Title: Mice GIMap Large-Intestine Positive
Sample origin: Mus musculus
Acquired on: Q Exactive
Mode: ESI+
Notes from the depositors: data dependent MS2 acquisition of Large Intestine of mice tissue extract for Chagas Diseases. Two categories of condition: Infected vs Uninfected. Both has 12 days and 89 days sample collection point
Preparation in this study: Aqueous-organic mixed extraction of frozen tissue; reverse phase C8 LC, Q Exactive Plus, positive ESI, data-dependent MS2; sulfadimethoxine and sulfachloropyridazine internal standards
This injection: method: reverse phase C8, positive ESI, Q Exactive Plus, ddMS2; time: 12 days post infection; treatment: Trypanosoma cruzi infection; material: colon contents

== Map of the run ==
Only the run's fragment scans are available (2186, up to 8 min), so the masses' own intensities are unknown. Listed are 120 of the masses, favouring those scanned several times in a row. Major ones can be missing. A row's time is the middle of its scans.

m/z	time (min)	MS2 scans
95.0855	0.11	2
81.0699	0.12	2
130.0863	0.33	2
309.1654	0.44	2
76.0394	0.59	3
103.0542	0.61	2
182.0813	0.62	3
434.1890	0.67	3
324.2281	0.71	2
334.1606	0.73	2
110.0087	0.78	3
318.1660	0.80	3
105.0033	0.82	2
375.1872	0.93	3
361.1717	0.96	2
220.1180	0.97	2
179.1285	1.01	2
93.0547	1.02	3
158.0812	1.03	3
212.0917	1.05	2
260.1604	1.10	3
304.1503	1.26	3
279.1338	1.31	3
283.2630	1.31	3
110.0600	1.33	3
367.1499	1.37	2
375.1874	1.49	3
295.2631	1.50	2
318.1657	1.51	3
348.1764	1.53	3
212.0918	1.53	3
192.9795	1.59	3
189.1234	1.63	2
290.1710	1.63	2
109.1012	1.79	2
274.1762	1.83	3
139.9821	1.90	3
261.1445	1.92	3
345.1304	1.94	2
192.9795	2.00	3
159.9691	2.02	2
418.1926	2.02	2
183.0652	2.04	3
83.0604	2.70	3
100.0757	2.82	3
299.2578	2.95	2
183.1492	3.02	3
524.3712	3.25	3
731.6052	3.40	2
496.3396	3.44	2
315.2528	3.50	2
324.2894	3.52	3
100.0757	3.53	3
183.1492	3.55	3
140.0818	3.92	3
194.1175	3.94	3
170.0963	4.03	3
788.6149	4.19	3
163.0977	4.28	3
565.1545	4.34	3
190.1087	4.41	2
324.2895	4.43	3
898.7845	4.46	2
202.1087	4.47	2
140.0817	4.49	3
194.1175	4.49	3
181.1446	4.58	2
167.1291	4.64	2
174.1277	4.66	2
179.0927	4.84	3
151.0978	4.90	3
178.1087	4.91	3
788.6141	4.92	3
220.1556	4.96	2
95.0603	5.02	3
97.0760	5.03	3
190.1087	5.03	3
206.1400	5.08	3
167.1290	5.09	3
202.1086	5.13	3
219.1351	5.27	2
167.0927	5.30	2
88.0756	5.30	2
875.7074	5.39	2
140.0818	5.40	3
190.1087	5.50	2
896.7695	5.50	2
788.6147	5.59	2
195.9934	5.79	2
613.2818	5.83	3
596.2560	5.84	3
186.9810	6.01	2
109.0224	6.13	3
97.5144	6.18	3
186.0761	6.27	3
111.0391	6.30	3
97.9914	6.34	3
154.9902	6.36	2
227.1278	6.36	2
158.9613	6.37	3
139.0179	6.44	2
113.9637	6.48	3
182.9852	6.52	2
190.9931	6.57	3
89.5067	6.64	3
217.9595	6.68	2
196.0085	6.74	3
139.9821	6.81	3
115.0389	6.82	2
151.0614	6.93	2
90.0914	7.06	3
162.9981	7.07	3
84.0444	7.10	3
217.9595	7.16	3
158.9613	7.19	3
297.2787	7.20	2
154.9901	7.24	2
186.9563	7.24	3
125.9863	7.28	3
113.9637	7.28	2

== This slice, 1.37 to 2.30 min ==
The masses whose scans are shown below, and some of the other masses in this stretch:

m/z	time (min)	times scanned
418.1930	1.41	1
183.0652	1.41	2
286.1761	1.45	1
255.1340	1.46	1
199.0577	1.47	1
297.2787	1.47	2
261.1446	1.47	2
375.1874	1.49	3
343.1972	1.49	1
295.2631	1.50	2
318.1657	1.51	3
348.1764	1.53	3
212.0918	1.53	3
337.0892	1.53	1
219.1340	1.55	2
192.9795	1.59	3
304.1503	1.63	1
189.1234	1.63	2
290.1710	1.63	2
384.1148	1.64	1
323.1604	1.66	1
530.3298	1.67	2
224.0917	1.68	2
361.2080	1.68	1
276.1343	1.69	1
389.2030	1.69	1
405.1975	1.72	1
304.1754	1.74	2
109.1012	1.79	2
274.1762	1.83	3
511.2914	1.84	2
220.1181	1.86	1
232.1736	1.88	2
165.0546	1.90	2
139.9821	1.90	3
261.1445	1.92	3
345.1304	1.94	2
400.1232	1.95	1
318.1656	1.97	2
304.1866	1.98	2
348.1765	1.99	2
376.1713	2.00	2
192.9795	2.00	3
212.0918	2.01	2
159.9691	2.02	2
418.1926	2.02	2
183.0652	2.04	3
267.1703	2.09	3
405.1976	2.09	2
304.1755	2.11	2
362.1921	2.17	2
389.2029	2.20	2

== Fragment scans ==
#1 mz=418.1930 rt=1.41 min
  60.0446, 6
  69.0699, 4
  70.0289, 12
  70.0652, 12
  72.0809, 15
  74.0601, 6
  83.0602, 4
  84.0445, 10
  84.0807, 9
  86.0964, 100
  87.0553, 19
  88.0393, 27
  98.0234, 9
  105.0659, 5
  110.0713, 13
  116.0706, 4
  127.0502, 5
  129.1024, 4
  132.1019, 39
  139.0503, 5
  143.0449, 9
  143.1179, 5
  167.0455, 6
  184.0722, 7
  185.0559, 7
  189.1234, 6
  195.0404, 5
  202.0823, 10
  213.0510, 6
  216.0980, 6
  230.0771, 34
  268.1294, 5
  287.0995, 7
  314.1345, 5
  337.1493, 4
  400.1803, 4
Ion C16H28N5O8+, likely [M+H]+ of C16H27N5O8; structure open. (p = 0.99). Likely class: Polypeptides.
Peaks:
314.1345: C13H20N3O6+
287.0995: C10H15N4O6+
268.1294: C12H18N3O4+
230.0771: C8H12N3O5+
216.0980: C8H14N3O4+
213.0510: C8H9N2O5+
202.0823: C7H12N3O4+
195.0404: C8H7N2O4+
189.1234: C8H17N2O3+
185.0559: C7H9N2O4+
167.0455: C7H7N2O3+
143.1179: C7H15N2O+
143.0449: C5H7N2O3+
139.0503: C6H7N2O2+
132.1019: C6H14NO2+
127.0502: C5H7N2O2+
110.0713: C5H8N3+
105.0659: C3H9N2O2+
98.0234: C4H4NO2+
88.0393: C3H6NO2+
87.0553: C3H7N2O+
86.0964: C5H12N+
84.0807: C5H10N+
84.0445: C4H6NO+
74.0601: C3H8NO+
72.0809: C4H10N+
70.0652: C4H8N+
70.0289: C3H4NO+
69.0699: C5H9+
60.0446: C2H6NO+
Structure candidates for C16H27N5O8 [M+H]+, most likely first:
CC(C)CC(NC(=O)CNC(=O)C(CC(=O)O)NC(=O)C(N)CC(N)=O)C(=O)O (in silico): 15%
CCC(C)C(NC(=O)CNC(=O)C(CC(=O)O)NC(=O)C(N)CC(N)=O)C(=O)O (in silico): 5%
something else: 80%

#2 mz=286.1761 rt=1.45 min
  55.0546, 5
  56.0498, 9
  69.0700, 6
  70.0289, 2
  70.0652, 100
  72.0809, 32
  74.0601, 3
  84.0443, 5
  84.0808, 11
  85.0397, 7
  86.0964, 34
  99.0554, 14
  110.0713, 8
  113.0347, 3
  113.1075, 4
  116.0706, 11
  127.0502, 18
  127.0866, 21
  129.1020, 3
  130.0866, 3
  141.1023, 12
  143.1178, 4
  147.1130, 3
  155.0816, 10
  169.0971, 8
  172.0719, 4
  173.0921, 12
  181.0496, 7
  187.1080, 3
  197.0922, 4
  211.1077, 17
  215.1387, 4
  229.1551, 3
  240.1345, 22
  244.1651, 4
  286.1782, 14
Ion C13H24N3O4+, likely [M+H]+ of C13H23N3O4; structure open. (p = 0.93). Likely class: Carboxylic acids and derivatives.
Peaks:
286.1782: C13H24N3O4+ precursor
240.1345: C11H18N3O3+
211.1077: C10H15N2O3+
173.0921: C7H13N2O3+
169.0971: C8H13N2O2+
155.0816: C7H11N2O2+
141.1023: C7H13N2O+
127.0866: C6H11N2O+
127.0502: C5H7N2O2+
116.0706: C5H10NO2+
113.1075: C6H13N2+
110.0713: C5H8N3+
99.0554: C4H7N2O+
86.0964: C5H12N+
85.0397: C3H5N2O+
84.0808: C5H10N+
84.0443: C4H6NO+
72.0809: C4H10N+
70.0652: C4H8N+
69.0700: C5H9+
56.0498: C3H6N+
55.0546: C4H7+

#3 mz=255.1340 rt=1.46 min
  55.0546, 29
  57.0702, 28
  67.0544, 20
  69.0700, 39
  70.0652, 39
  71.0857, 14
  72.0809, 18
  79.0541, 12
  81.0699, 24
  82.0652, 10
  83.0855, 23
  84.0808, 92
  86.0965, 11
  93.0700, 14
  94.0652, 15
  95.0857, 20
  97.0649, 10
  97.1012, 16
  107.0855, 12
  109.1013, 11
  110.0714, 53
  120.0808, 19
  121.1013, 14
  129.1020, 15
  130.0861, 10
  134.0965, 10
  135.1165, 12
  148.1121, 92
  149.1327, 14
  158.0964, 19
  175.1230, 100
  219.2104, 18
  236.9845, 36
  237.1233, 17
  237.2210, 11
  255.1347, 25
Tentative composition C12H19N2O4+. (p = 0.88).
Peaks:
255.1347: C12H19N2O4+ precursor
237.1233: C12H17N2O3+
175.1230: C11H15N2+
158.0964: C11H12N+
149.1327: C11H17+
148.1121: C10H14N+
135.1165: C10H15+
134.0965: C9H12N+
130.0861: C6H12NO2+
129.1020: C6H13N2O+
121.1013: C9H13+
120.0808: C8H10N+
109.1013: C8H13+
107.0855: C8H11+
97.1012: C7H13+
97.0649: C6H9O+
95.0857: C7H11+
94.0652: C6H8N+
93.0700: C7H9+
86.0965: C5H12N+
84.0808: C5H10N+
83.0855: C6H11+
82.0652: C5H8N+
81.0699: C6H9+
79.0541: C6H7+
72.0809: C4H10N+
71.0857: C5H11+
70.0652: C4H8N+
69.0700: C5H9+
67.0544: C5H7+
57.0702: C4H9+
55.0546: C4H7+

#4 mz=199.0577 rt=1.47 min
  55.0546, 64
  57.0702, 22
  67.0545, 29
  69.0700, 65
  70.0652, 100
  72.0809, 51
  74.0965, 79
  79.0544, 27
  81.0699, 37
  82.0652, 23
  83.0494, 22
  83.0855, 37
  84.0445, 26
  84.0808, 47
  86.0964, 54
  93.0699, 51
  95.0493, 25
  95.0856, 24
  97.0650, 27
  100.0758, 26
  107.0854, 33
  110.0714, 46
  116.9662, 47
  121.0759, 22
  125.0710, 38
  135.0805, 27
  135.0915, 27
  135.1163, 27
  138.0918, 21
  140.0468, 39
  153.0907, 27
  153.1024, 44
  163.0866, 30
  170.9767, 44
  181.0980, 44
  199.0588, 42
Low-mass fragments fit 125.0710 C6H9N2O+, 97.0650 C6H9O+, 83.0494 C5H7O+, 69.0700 C5H9+, 67.0545 C5H7+, 57.0702 C4H9+, 55.0546 C4H7+.

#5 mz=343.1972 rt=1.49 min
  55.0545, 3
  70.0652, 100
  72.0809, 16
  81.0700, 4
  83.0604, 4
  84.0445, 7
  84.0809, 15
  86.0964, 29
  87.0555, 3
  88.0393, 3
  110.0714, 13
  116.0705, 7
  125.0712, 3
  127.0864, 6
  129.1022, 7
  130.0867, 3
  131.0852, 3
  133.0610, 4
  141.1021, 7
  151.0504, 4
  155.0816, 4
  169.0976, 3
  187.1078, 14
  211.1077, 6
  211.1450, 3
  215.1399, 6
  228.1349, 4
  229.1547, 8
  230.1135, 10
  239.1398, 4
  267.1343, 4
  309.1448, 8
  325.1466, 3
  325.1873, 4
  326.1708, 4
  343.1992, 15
Tentatively Leu-Asn-Pro, CC(C)CC(N)C(=O)NC(CC(N)=O)C(=O)N1CCCC1C(=O)O or a related isomer (C15H26N4O5, [M+H]+). (p = 0.50).
Peaks:
343.1992: C15H27N4O5+ precursor
326.1708: C15H24N3O5+
239.1398: C12H19N2O3+
230.1135: C9H16N3O4+
229.1547: C11H21N2O3+
215.1399: C10H19N2O3+
211.1077: C10H15N2O3+
187.1078: C8H15N2O3+
155.0816: C7H11N2O2+
141.1021: C7H13N2O+
129.1022: C6H13N2O+
127.0864: C6H11N2O+
116.0705: C5H10NO2+
110.0714: C5H8N3+
86.0964: C5H12N+
84.0809: C5H10N+
84.0445: C4H6NO+
81.0700: C6H9+
72.0809: C4H10N+
70.0652: C4H8N+
Structure candidates for C15H26N4O5 [M+H]+, most likely first:
Leu-Asn-Pro, CC(C)CC(N)C(=O)NC(CC(N)=O)C(=O)N1CCCC1C(=O)O: 5%
Gln-Val-Pro, CC(C)C(NC(=O)C(N)CCC(N)=O)C(=O)N1CCCC1C(=O)O: 4%
Asn-Ile-Pro, CCC(C)C(NC(=O)C(N)CC(N)=O)C(=O)N1CCCC1C(=O)O: 4%
something else: 87%

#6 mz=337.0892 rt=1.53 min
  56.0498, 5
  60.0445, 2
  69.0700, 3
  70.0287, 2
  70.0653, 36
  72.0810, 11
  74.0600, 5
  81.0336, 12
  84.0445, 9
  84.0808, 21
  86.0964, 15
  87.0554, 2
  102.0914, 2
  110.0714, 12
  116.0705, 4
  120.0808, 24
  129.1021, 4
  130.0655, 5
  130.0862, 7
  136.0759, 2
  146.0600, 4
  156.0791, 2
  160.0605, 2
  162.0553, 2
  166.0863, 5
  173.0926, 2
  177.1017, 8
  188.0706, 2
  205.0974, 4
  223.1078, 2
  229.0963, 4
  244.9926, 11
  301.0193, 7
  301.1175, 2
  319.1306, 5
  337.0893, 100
Low-mass fragments fit 173.0926 C7H13N2O3+, 166.0863 C9H12NO2+, 160.0605 C6H10NO4+, 136.0759 C8H10NO+, 130.0862 C6H12NO2+, 130.0655 C9H8N+, 129.1021 C6H13N2O+, 120.0808 C8H10N+, 116.0705 C5H10NO2+, 110.0714 C5H8N3+, 102.0914 C5H12NO+, 87.0554 C3H7N2O+, 86.0964 C5H12N+, 84.0808 C5H10N+, 84.0445 C4H6NO+, 81.0336 C5H5O+, 74.0600 C3H8NO+, 72.0810 C4H10N+, 70.0653 C4H8N+, 70.0287 C3H4NO+, 69.0700 C5H9+, 60.0445 C2H6NO+, 56.0498 C3H6N+. Commonly read as 120.0808 (phenylalanine immonium), 110.0714 (histidine immonium), 86.0964 (leucine or isoleucine immonium), though other structures fit.

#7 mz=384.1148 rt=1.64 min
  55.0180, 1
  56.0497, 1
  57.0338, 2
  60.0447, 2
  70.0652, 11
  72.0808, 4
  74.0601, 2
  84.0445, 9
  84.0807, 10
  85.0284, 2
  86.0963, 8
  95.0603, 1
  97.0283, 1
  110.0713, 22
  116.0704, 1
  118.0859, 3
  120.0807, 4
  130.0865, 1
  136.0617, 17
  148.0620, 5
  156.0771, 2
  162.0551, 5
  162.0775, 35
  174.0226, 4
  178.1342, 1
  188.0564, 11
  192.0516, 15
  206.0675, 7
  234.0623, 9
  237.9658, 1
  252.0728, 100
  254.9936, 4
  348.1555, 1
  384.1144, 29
[M+H]+ of C14H17N5O8. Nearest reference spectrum S-N6-succinyladenosine, O=C(O)CC(Nc1ncnc2c1ncn2C1OC(CO)C(O)C1O)C(=O)O; the fit is partial, so an isomer is as likely.
Peaks:
384.1144: C14H18N5O8+ precursor
252.0728: C9H10N5O4+
234.0623: C9H8N5O3+
206.0675: C8H8N5O2+
192.0516: C7H6N5O2+
162.0775: C7H8N5+
148.0620: C6H6N5+
136.0617: C5H6N5+

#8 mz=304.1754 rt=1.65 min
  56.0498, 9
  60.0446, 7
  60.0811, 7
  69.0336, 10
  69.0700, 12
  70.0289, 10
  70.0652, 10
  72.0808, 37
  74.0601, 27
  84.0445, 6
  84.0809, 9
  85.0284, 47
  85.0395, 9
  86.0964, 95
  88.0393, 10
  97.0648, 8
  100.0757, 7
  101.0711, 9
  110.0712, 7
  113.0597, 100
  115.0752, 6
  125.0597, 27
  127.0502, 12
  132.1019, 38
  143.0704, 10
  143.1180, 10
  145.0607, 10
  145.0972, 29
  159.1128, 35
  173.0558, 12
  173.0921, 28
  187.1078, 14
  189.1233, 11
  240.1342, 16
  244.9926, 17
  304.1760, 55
Level 3: CAR 7:1;O2 | C14H25NO6 | [M+H]+.
Peaks:
304.1760: C14H26NO6+ precursor
143.0704: C7H11O3+
132.1019: C6H14NO2+
125.0597: C7H9O2+
115.0752: C6H11O2+
113.0597: C6H9O2+
100.0757: C5H10NO+
97.0648: C6H9O+
88.0393: C3H6NO2+
86.0964: C5H12N+
85.0284: C4H5O2+
84.0809: C5H10N+
84.0445: C4H6NO+
74.0601: C3H8NO+
72.0808: C4H10N+
70.0652: C4H8N+
70.0289: C3H4NO+
69.0700: C5H9+
69.0336: C4H5O+
60.0811: C3H10N+
60.0446: C2H6NO+
56.0498: C3H6N+

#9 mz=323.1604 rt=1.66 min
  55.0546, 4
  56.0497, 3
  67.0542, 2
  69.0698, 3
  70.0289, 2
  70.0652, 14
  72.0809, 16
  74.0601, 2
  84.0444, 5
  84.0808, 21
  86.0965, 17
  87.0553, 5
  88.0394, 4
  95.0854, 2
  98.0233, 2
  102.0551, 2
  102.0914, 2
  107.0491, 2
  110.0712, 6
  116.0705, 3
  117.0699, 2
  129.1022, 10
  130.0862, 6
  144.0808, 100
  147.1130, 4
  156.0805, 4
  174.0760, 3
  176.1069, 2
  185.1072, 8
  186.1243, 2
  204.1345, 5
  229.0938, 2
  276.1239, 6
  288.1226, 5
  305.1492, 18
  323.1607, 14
Ion C16H23N2O5+, likely [M+H]+ of C16H22N2O5; structure open. (p = 0.97).
Peaks:
323.1607: C16H23N2O5+ precursor
305.1492: C16H21N2O4+
288.1226: C16H18NO4+
276.1239: C15H18NO4+
185.1072: C12H13N2+
144.0808: C10H10N+
130.0862: C6H12NO2+
129.1022: C6H13N2O+
87.0553: C3H7N2O+
86.0965: C5H12N+
84.0808: C5H10N+
84.0444: C4H6NO+
72.0809: C4H10N+
70.0652: C4H8N+

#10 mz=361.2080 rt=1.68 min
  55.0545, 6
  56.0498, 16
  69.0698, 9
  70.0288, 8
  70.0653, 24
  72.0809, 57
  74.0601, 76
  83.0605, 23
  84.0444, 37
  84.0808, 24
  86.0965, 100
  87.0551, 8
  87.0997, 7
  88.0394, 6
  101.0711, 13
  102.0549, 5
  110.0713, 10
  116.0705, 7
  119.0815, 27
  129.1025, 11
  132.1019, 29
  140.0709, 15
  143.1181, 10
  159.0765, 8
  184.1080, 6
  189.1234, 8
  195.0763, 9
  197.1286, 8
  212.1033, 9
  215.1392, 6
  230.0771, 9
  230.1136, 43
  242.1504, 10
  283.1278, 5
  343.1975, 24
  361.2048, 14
Ion C15H29N4O6+, likely [M+H]+ of C15H28N4O6; structure open. (p = 0.99).
Peaks:
361.2048: C15H29N4O6+ precursor
343.1975: C15H27N4O5+
242.1504: C11H20N3O3+
230.1136: C9H16N3O4+
230.0771: C8H12N3O5+
215.1392: C10H19N2O3+
212.1033: C9H14N3O3+
197.1286: C10H17N2O2+
195.0763: C9H11N2O3+
189.1234: C8H17N2O3+
184.1080: C8H14N3O2+
159.0765: C6H11N2O3+
143.1181: C7H15N2O+
140.0709: C7H10NO2+
132.1019: C6H14NO2+
129.1025: C6H13N2O+
119.0815: C4H11N2O2+
116.0705: C5H10NO2+
110.0713: C5H8N3+
102.0549: C4H8NO2+
101.0711: C4H9N2O+
88.0394: C3H6NO2+
87.0551: C3H7N2O+
86.0965: C5H12N+
84.0808: C5H10N+
84.0444: C4H6NO+
83.0605: C4H7N2+
74.0601: C3H8NO+
72.0809: C4H10N+
70.0653: C4H8N+
70.0288: C3H4NO+
69.0698: C5H9+
56.0498: C3H6N+
55.0545: C4H7+

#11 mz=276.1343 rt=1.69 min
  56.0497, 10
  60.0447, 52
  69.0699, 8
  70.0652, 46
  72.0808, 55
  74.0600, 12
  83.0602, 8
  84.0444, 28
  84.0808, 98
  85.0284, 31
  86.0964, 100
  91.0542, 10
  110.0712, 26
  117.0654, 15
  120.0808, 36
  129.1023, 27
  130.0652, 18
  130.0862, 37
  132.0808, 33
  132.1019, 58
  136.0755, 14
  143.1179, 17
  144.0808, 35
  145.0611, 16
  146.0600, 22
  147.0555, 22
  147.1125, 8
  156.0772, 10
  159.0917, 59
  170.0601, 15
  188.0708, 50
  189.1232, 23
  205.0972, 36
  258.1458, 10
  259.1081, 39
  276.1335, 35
Likely tryptophylalanine, CC(NC(=O)C(N)Cc1c[nH]c2ccccc12)C(=O)O or a close isomer (C14H17N3O3, [M+H]+). (p = 0.71). Likely class: Carboxylic acids and derivatives.
Peaks:
276.1335: C14H18N3O3+ precursor
259.1081: C14H15N2O3+
205.0972: C11H13N2O2+
188.0708: C11H10NO2+
170.0601: C11H8NO+
159.0917: C10H11N2+
156.0772: C6H10N3O2+
147.0555: C8H7N2O+
146.0600: C9H8NO+
145.0611: C5H9N2O3+
144.0808: C10H10N+
136.0755: C8H10NO+
132.1019: C6H14NO2+
132.0808: C9H10N+
130.0862: C6H12NO2+
130.0652: C9H8N+
129.1023: C6H13N2O+
120.0808: C8H10N+
117.0654: C4H9N2O2+
110.0712: C5H8N3+
91.0542: C7H7+
86.0964: C5H12N+
85.0284: C4H5O2+
84.0808: C5H10N+
84.0444: C4H6NO+
83.0602: C4H7N2+
74.0600: C3H8NO+
72.0808: C4H10N+
70.0652: C4H8N+
69.0699: C5H9+
60.0447: C2H6NO+
56.0497: C3H6N+

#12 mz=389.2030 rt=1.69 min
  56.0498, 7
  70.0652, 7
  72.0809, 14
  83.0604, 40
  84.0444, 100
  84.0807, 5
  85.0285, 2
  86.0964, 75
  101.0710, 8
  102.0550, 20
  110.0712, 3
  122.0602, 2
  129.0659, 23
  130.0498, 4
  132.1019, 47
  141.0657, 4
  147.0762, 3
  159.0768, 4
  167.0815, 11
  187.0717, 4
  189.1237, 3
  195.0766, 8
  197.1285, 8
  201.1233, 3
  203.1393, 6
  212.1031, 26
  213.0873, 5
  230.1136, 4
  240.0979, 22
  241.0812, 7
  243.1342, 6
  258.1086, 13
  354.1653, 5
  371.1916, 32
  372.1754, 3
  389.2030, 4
Tentatively Gln-Glu-Leu, CC(C)CC(NC(=O)C(CCC(=O)O)NC(=O)C(N)CCC(N)=O)C(=O)O or a related isomer (C16H28N4O7, [M+H]+). (p = 0.50). Likely class: Carboxylic acids and derivatives.
Peaks:
389.2030: C16H29N4O7+ precursor
371.1916: C16H27N4O6+
354.1653: C16H24N3O6+
258.1086: C10H16N3O5+
243.1342: C11H19N2O4+
241.0812: C10H13N2O5+
240.0979: C10H14N3O4+
230.1136: C9H16N3O4+
213.0873: C9H13N2O4+
212.1031: C9H14N3O3+
203.1393: C9H19N2O3+
197.1285: C10H17N2O2+
195.0766: C9H11N2O3+
187.0717: C7H11N2O4+
167.0815: C8H11N2O2+
159.0768: C6H11N2O3+
141.0657: C6H9N2O2+
132.1019: C6H14NO2+
130.0498: C5H8NO3+
129.0659: C5H9N2O2+
102.0550: C4H8NO2+
101.0710: C4H9N2O+
86.0964: C5H12N+
84.0807: C5H10N+
84.0444: C4H6NO+
83.0604: C4H7N2+
72.0809: C4H10N+
70.0652: C4H8N+
56.0498: C3H6N+
Structure candidates for C16H28N4O7 [M+H]+, most likely first:
Gln-Glu-Leu, CC(C)CC(NC(=O)C(CCC(=O)O)NC(=O)C(N)CCC(N)=O)C(=O)O: 34%
Gln-Glu-Ile, CCC(C)C(NC(=O)C(CCC(=O)O)NC(=O)C(N)CCC(N)=O)C(=O)O: 9%
Glu-Gln-Leu, CC(C)CC(NC(=O)C(CCC(N)=O)NC(=O)C(N)CCC(=O)O)C(=O)O: 8%
something else: 49%

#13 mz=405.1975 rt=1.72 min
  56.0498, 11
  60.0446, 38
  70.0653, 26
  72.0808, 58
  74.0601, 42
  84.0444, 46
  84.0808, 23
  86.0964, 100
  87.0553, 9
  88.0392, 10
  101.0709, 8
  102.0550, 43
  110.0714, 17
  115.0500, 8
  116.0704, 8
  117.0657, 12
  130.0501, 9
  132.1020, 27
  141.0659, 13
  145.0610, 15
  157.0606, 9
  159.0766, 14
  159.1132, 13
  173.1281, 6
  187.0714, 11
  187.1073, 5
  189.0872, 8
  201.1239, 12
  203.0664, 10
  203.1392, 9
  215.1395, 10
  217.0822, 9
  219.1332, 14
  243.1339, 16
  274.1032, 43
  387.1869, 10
Ion C16H29N4O8+, likely [M+H]+ of C16H28N4O8; structure open. (p = 0.96). Likely class: Polypeptides.
Peaks:
387.1869: C16H27N4O7+
274.1032: C10H16N3O6+
243.1339: C11H19N2O4+
219.1332: C9H19N2O4+
217.0822: C8H13N2O5+
215.1395: C10H19N2O3+
203.1392: C9H19N2O3+
203.0664: C7H11N2O5+
201.1239: C9H17N2O3+
189.0872: C7H13N2O4+
187.1073: C8H15N2O3+
187.0714: C7H11N2O4+
173.1281: C8H17N2O2+
159.1132: C7H15N2O2+
159.0766: C6H11N2O3+
157.0606: C6H9N2O3+
145.0610: C5H9N2O3+
141.0659: C6H9N2O2+
132.1020: C6H14NO2+
130.0501: C5H8NO3+
117.0657: C4H9N2O2+
116.0704: C5H10NO2+
115.0500: C4H7N2O2+
110.0714: C5H8N3+
102.0550: C4H8NO2+
101.0709: C4H9N2O+
88.0392: C3H6NO2+
87.0553: C3H7N2O+
86.0964: C5H12N+
84.0808: C5H10N+
84.0444: C4H6NO+
74.0601: C3H8NO+
72.0808: C4H10N+
70.0653: C4H8N+
60.0446: C2H6NO+
56.0498: C3H6N+

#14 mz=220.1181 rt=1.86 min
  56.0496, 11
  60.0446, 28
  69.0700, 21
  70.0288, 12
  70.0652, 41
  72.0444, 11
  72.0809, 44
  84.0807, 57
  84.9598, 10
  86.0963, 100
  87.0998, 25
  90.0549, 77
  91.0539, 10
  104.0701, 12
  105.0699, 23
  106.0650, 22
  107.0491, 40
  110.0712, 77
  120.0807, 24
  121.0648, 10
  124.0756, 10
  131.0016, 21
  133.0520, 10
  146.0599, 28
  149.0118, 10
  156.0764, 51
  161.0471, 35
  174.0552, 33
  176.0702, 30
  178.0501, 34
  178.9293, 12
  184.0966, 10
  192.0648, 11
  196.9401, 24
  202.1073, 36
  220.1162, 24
Tentative composition C9H18NO5+. (p = 0.85).
Peaks:
220.1162: C9H18NO5+ precursor
202.1073: C9H16NO4+
184.0966: C9H14NO3+
124.0756: C7H10NO+
121.0648: C8H9O+
120.0807: C8H10N+
107.0491: C7H7O+
106.0650: C7H8N+
105.0699: C8H9+
104.0701: C4H10NO2+
91.0539: C7H7+
90.0549: C3H8NO2+
86.0963: C5H12N+
84.0807: C5H10N+
72.0809: C4H10N+
72.0444: C3H6NO+
70.0652: C4H8N+
70.0288: C3H4NO+
69.0700: C5H9+
60.0446: C2H6NO+
56.0496: C3H6N+
Structure candidates for C9H17NO5 [M+H]+, most likely first:
pantothenic acid, CC(C)(CO)C(O)C(=O)NCCC(=O)O: 28%
Hyacinthacine c4, CC1C(O)C(O)C2C(O)C(O)C(CO)N12: 10%
something else: 62%

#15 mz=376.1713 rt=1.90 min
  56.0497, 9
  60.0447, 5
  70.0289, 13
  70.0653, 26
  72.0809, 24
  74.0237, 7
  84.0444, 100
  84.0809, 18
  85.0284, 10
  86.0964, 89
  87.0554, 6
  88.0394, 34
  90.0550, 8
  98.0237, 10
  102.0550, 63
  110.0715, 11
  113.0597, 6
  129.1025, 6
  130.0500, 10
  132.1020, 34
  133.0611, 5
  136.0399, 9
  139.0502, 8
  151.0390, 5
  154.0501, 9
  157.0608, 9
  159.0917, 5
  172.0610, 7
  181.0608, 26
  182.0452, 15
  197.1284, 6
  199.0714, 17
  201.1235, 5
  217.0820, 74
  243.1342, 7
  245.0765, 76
Ion C15H26N3O8+, likely [M+H]+ of C15H25N3O8; structure open. (p = 0.97).
Peaks:
245.0765: C9H13N2O6+
243.1342: C11H19N2O4+
217.0820: C8H13N2O5+
201.1235: C9H17N2O3+
199.0714: C8H11N2O4+
197.1284: C10H17N2O2+
182.0452: C8H8NO4+
181.0608: C8H9N2O3+
172.0610: C7H10NO4+
159.0917: C10H11N2+
157.0608: C6H9N2O3+
154.0501: C7H8NO3+
151.0390: C8H7O3+
139.0502: C6H7N2O2+
136.0399: C7H6NO2+
133.0611: C4H9N2O3+
132.1020: C6H14NO2+
130.0500: C5H8NO3+
129.1025: C6H13N2O+
113.0597: C6H9O2+
110.0715: C5H8N3+
102.0550: C4H8NO2+
98.0237: C4H4NO2+
90.0550: C3H8NO2+
88.0394: C3H6NO2+
87.0554: C3H7N2O+
86.0964: C5H12N+
85.0284: C4H5O2+
84.0809: C5H10N+
84.0444: C4H6NO+
74.0237: C2H4NO2+
72.0809: C4H10N+
70.0653: C4H8N+
70.0289: C3H4NO+
60.0447: C2H6NO+
56.0497: C3H6N+
Structure candidates for C15H25N3O8 [M+H]+, most likely first:
Asp-Glu-Ile, CCC(C)C(NC(=O)C(CCC(=O)O)NC(=O)C(N)CC(=O)O)C(=O)O: 9%
Asp-Glu-Leu, CC(C)CC(NC(=O)C(CCC(=O)O)NC(=O)C(N)CC(=O)O)C(=O)O: 8%
something else: 83%

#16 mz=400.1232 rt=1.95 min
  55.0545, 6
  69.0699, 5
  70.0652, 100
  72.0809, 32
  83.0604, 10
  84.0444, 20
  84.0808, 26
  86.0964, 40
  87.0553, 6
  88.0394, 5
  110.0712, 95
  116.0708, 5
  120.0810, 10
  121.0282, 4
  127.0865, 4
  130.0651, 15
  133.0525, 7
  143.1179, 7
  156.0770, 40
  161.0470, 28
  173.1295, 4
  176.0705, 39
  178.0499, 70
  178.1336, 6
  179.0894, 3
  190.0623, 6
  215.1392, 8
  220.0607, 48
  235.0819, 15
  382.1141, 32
Ranked ion formulas (unconfirmed): C14H24N3NaO7P+ 0.23. Precursor loses C6H12O6 to 220.0607. Low-mass fragments fit 156.0770 C6H10N3O2+, 143.1179 C7H15N2O+, 130.0651 C9H8N+, 120.0810 C8H10N+, 116.0708 C5H10NO2+, 110.0712 C5H8N3+, 88.0394 C3H6NO2+, 87.0553 C3H7N2O+, 86.0964 C5H12N+, 84.0808 C5H10N+, 84.0444 C4H6NO+, 83.0604 C4H7N2+, 72.0809 C4H10N+, 70.0652 C4H8N+, 69.0699 C5H9+, 55.0545 C4H7+. Commonly read as 130.0651 (indole methylene), 110.0712 (histidine immonium), 86.0964 (leucine or isoleucine immonium), though other structures fit.

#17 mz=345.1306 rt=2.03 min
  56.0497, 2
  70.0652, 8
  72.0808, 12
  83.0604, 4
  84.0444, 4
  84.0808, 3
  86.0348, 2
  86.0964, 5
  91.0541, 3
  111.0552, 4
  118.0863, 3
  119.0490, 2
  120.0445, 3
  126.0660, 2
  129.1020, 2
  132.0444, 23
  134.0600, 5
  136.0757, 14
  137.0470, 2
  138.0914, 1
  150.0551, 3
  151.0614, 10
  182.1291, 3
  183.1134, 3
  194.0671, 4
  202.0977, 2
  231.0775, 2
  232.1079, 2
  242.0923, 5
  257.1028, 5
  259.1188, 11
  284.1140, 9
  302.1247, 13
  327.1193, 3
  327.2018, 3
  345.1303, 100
Ranked ion formulas (unconfirmed): C15H17N6O4+ 0.77. The first would be C15H16N6O4 as [M+H]+. Assuming C15H17N6O4+: assigned product ions: 327.1193 C15H15N6O3+, 302.1247 C14H16N5O3+, 284.1140 C14H14N5O2+, 259.1188 C13H15N4O2+, 257.1028 C13H13N4O2+, 242.0923 C13H12N3O2+, 232.1079 C12H14N3O2+, 202.0977 C11H12N3O+, 194.0671 C7H8N5O2+, 151.0614 C6H7N4O+, 150.0551 C8H8NO2+, 138.0914 C8H12NO+, 136.0757 C8H10NO+, 134.0600 C8H8NO+, 132.0444 C8H6NO+, 126.0660 C5H8N3O+, 120.0445 C7H6NO+, 119.0490 C8H7O+, 118.0863 C5H12NO2+, 111.0552 C5H7N2O+, 91.0541 C7H7+, 86.0964 C5H12N+, 84.0808 C5H10N+, 84.0444 C4H6NO+, 83.0604 C4H7N2+, 72.0808 C4H10N+, 70.0652 C4H8N+, 56.0497 C3H6N+. Precursor loses H2O to 327.1193, HNCO to 302.1247.

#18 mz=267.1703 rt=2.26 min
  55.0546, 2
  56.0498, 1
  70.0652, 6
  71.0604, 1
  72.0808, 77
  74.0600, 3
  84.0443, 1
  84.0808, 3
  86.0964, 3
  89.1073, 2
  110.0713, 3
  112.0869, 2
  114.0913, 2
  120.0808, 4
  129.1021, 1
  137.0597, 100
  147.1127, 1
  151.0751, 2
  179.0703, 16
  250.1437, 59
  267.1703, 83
Likely COc1cc(CCC(=O)NCCCCN)ccc1O (C14H22N2O3, [M+H]+). (p = 0.77). Likely class: Phenols.
Peaks:
267.1703: C14H23N2O3+ precursor
250.1437: C14H20NO3+
179.0703: C10H11O3+ (piece *C(=O)CCc1ccc(O)c(OC)c1)
137.0597: C8H9O2+ (piece *Cc1ccc(O)c(OC)c1)
72.0808: C4H10N+ (piece *CCCCN)
70.0652: C4H8N+
Structure candidates for C14H22N2O3 [M+H]+, most likely first:
COc1cc(CCC(=O)NCCCCN)ccc1O: 77%
something else: 23%

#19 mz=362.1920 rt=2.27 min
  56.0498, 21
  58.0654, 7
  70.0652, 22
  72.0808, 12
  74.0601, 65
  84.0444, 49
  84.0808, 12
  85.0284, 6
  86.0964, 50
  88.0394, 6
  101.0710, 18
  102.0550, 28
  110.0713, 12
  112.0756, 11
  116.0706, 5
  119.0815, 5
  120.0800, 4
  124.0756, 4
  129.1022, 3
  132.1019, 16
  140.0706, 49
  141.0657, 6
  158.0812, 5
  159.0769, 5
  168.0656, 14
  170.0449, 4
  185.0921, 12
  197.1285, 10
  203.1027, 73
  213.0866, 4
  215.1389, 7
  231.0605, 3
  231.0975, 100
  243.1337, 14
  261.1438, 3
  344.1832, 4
Ion C15H28N3O7+, likely [M+H]+ of C15H27N3O7; structure open. (p = 1.00). Likely class: Polypeptides.
Peaks:
243.1337: C11H19N2O4+
231.0975: C9H15N2O5+
215.1389: C10H19N2O3+
213.0866: C9H13N2O4+
203.1027: C8H15N2O4+
197.1285: C10H17N2O2+
185.0921: C8H13N2O3+
170.0449: C7H8NO4+
168.0656: C8H10NO3+
159.0769: C6H11N2O3+
158.0812: C7H12NO3+
141.0657: C6H9N2O2+
140.0706: C7H10NO2+
132.1019: C6H14NO2+
119.0815: C4H11N2O2+
116.0706: C5H10NO2+
112.0756: C6H10NO+
110.0713: C5H8N3+
102.0550: C4H8NO2+
101.0710: C4H9N2O+
88.0394: C3H6NO2+
86.0964: C5H12N+
85.0284: C4H5O2+
84.0808: C5H10N+
84.0444: C4H6NO+
74.0601: C3H8NO+
72.0808: C4H10N+
70.0652: C4H8N+
58.0654: C3H8N+
56.0498: C3H6N+
Structure candidates for C15H27N3O7 [M+H]+, most likely first:
Thr-Glu-Leu, CC(C)CC(NC(=O)C(CCC(=O)O)NC(=O)C(N)C(C)O)C(=O)O: 25%
Thr-Glu-Ile, CCC(C)C(NC(=O)C(CCC(=O)O)NC(=O)C(N)C(C)O)C(=O)O: 9%
something else: 66%

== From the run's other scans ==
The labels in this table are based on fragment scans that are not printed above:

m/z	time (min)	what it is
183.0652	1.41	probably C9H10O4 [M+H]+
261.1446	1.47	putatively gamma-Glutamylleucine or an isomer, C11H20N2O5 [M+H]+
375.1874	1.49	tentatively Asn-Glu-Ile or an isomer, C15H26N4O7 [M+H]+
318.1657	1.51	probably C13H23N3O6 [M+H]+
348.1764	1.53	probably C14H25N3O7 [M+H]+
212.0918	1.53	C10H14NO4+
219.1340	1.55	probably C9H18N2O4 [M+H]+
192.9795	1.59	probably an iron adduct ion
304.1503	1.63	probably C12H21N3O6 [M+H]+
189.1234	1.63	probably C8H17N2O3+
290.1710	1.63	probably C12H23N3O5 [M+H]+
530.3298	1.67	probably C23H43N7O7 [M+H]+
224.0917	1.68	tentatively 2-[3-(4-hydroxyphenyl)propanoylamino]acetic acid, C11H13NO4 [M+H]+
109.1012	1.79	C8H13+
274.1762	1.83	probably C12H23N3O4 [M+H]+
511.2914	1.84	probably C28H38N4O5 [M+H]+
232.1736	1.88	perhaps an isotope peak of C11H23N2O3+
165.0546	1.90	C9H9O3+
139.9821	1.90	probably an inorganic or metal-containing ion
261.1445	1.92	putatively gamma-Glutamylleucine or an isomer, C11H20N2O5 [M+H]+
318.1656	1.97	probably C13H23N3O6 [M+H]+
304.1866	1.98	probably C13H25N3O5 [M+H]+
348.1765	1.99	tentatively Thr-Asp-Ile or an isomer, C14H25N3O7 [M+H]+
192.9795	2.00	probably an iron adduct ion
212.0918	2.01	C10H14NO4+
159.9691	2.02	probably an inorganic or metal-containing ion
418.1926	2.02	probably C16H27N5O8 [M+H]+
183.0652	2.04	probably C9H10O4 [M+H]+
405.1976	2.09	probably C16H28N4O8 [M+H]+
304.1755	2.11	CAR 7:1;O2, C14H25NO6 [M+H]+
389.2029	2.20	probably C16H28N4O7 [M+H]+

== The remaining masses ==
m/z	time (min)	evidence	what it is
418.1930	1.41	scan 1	probably C16H27N5O8 [M+H]+
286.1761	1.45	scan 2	probably C13H23N3O4 [M+H]+
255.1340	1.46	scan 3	tentatively C12H19N2O4+
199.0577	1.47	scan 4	unknown
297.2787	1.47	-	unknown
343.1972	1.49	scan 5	tentatively Leu-Asn-Pro or an isomer, C15H26N4O5 [M+H]+
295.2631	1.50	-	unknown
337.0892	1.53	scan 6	unknown
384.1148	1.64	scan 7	tentatively S-N6-succinyladenosine or an isomer, C14H17N5O8 [M+H]+
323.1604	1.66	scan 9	probably C16H22N2O5 [M+H]+
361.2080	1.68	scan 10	probably C15H28N4O6 [M+H]+
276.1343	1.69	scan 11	likely tryptophylalanine or an isomer, C14H17N3O3 [M+H]+
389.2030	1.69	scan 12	tentatively Gln-Glu-Leu or an isomer, C16H28N4O7 [M+H]+
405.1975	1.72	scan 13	probably C16H28N4O8 [M+H]+
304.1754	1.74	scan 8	CAR 7:1;O2, C14H25NO6 [M+H]+
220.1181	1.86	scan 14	tentatively C9H18NO5+
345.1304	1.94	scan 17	unknown
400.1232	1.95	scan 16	unknown
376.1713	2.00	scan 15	probably C15H25N3O8 [M+H]+
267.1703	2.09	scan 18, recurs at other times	likely COc1cc(CCC(=O)NCCCCN)ccc1O, C14H22N2O3 [M+H]+ (perhaps background, or a peak's tail)
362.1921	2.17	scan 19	probably C15H27N3O7 [M+H]+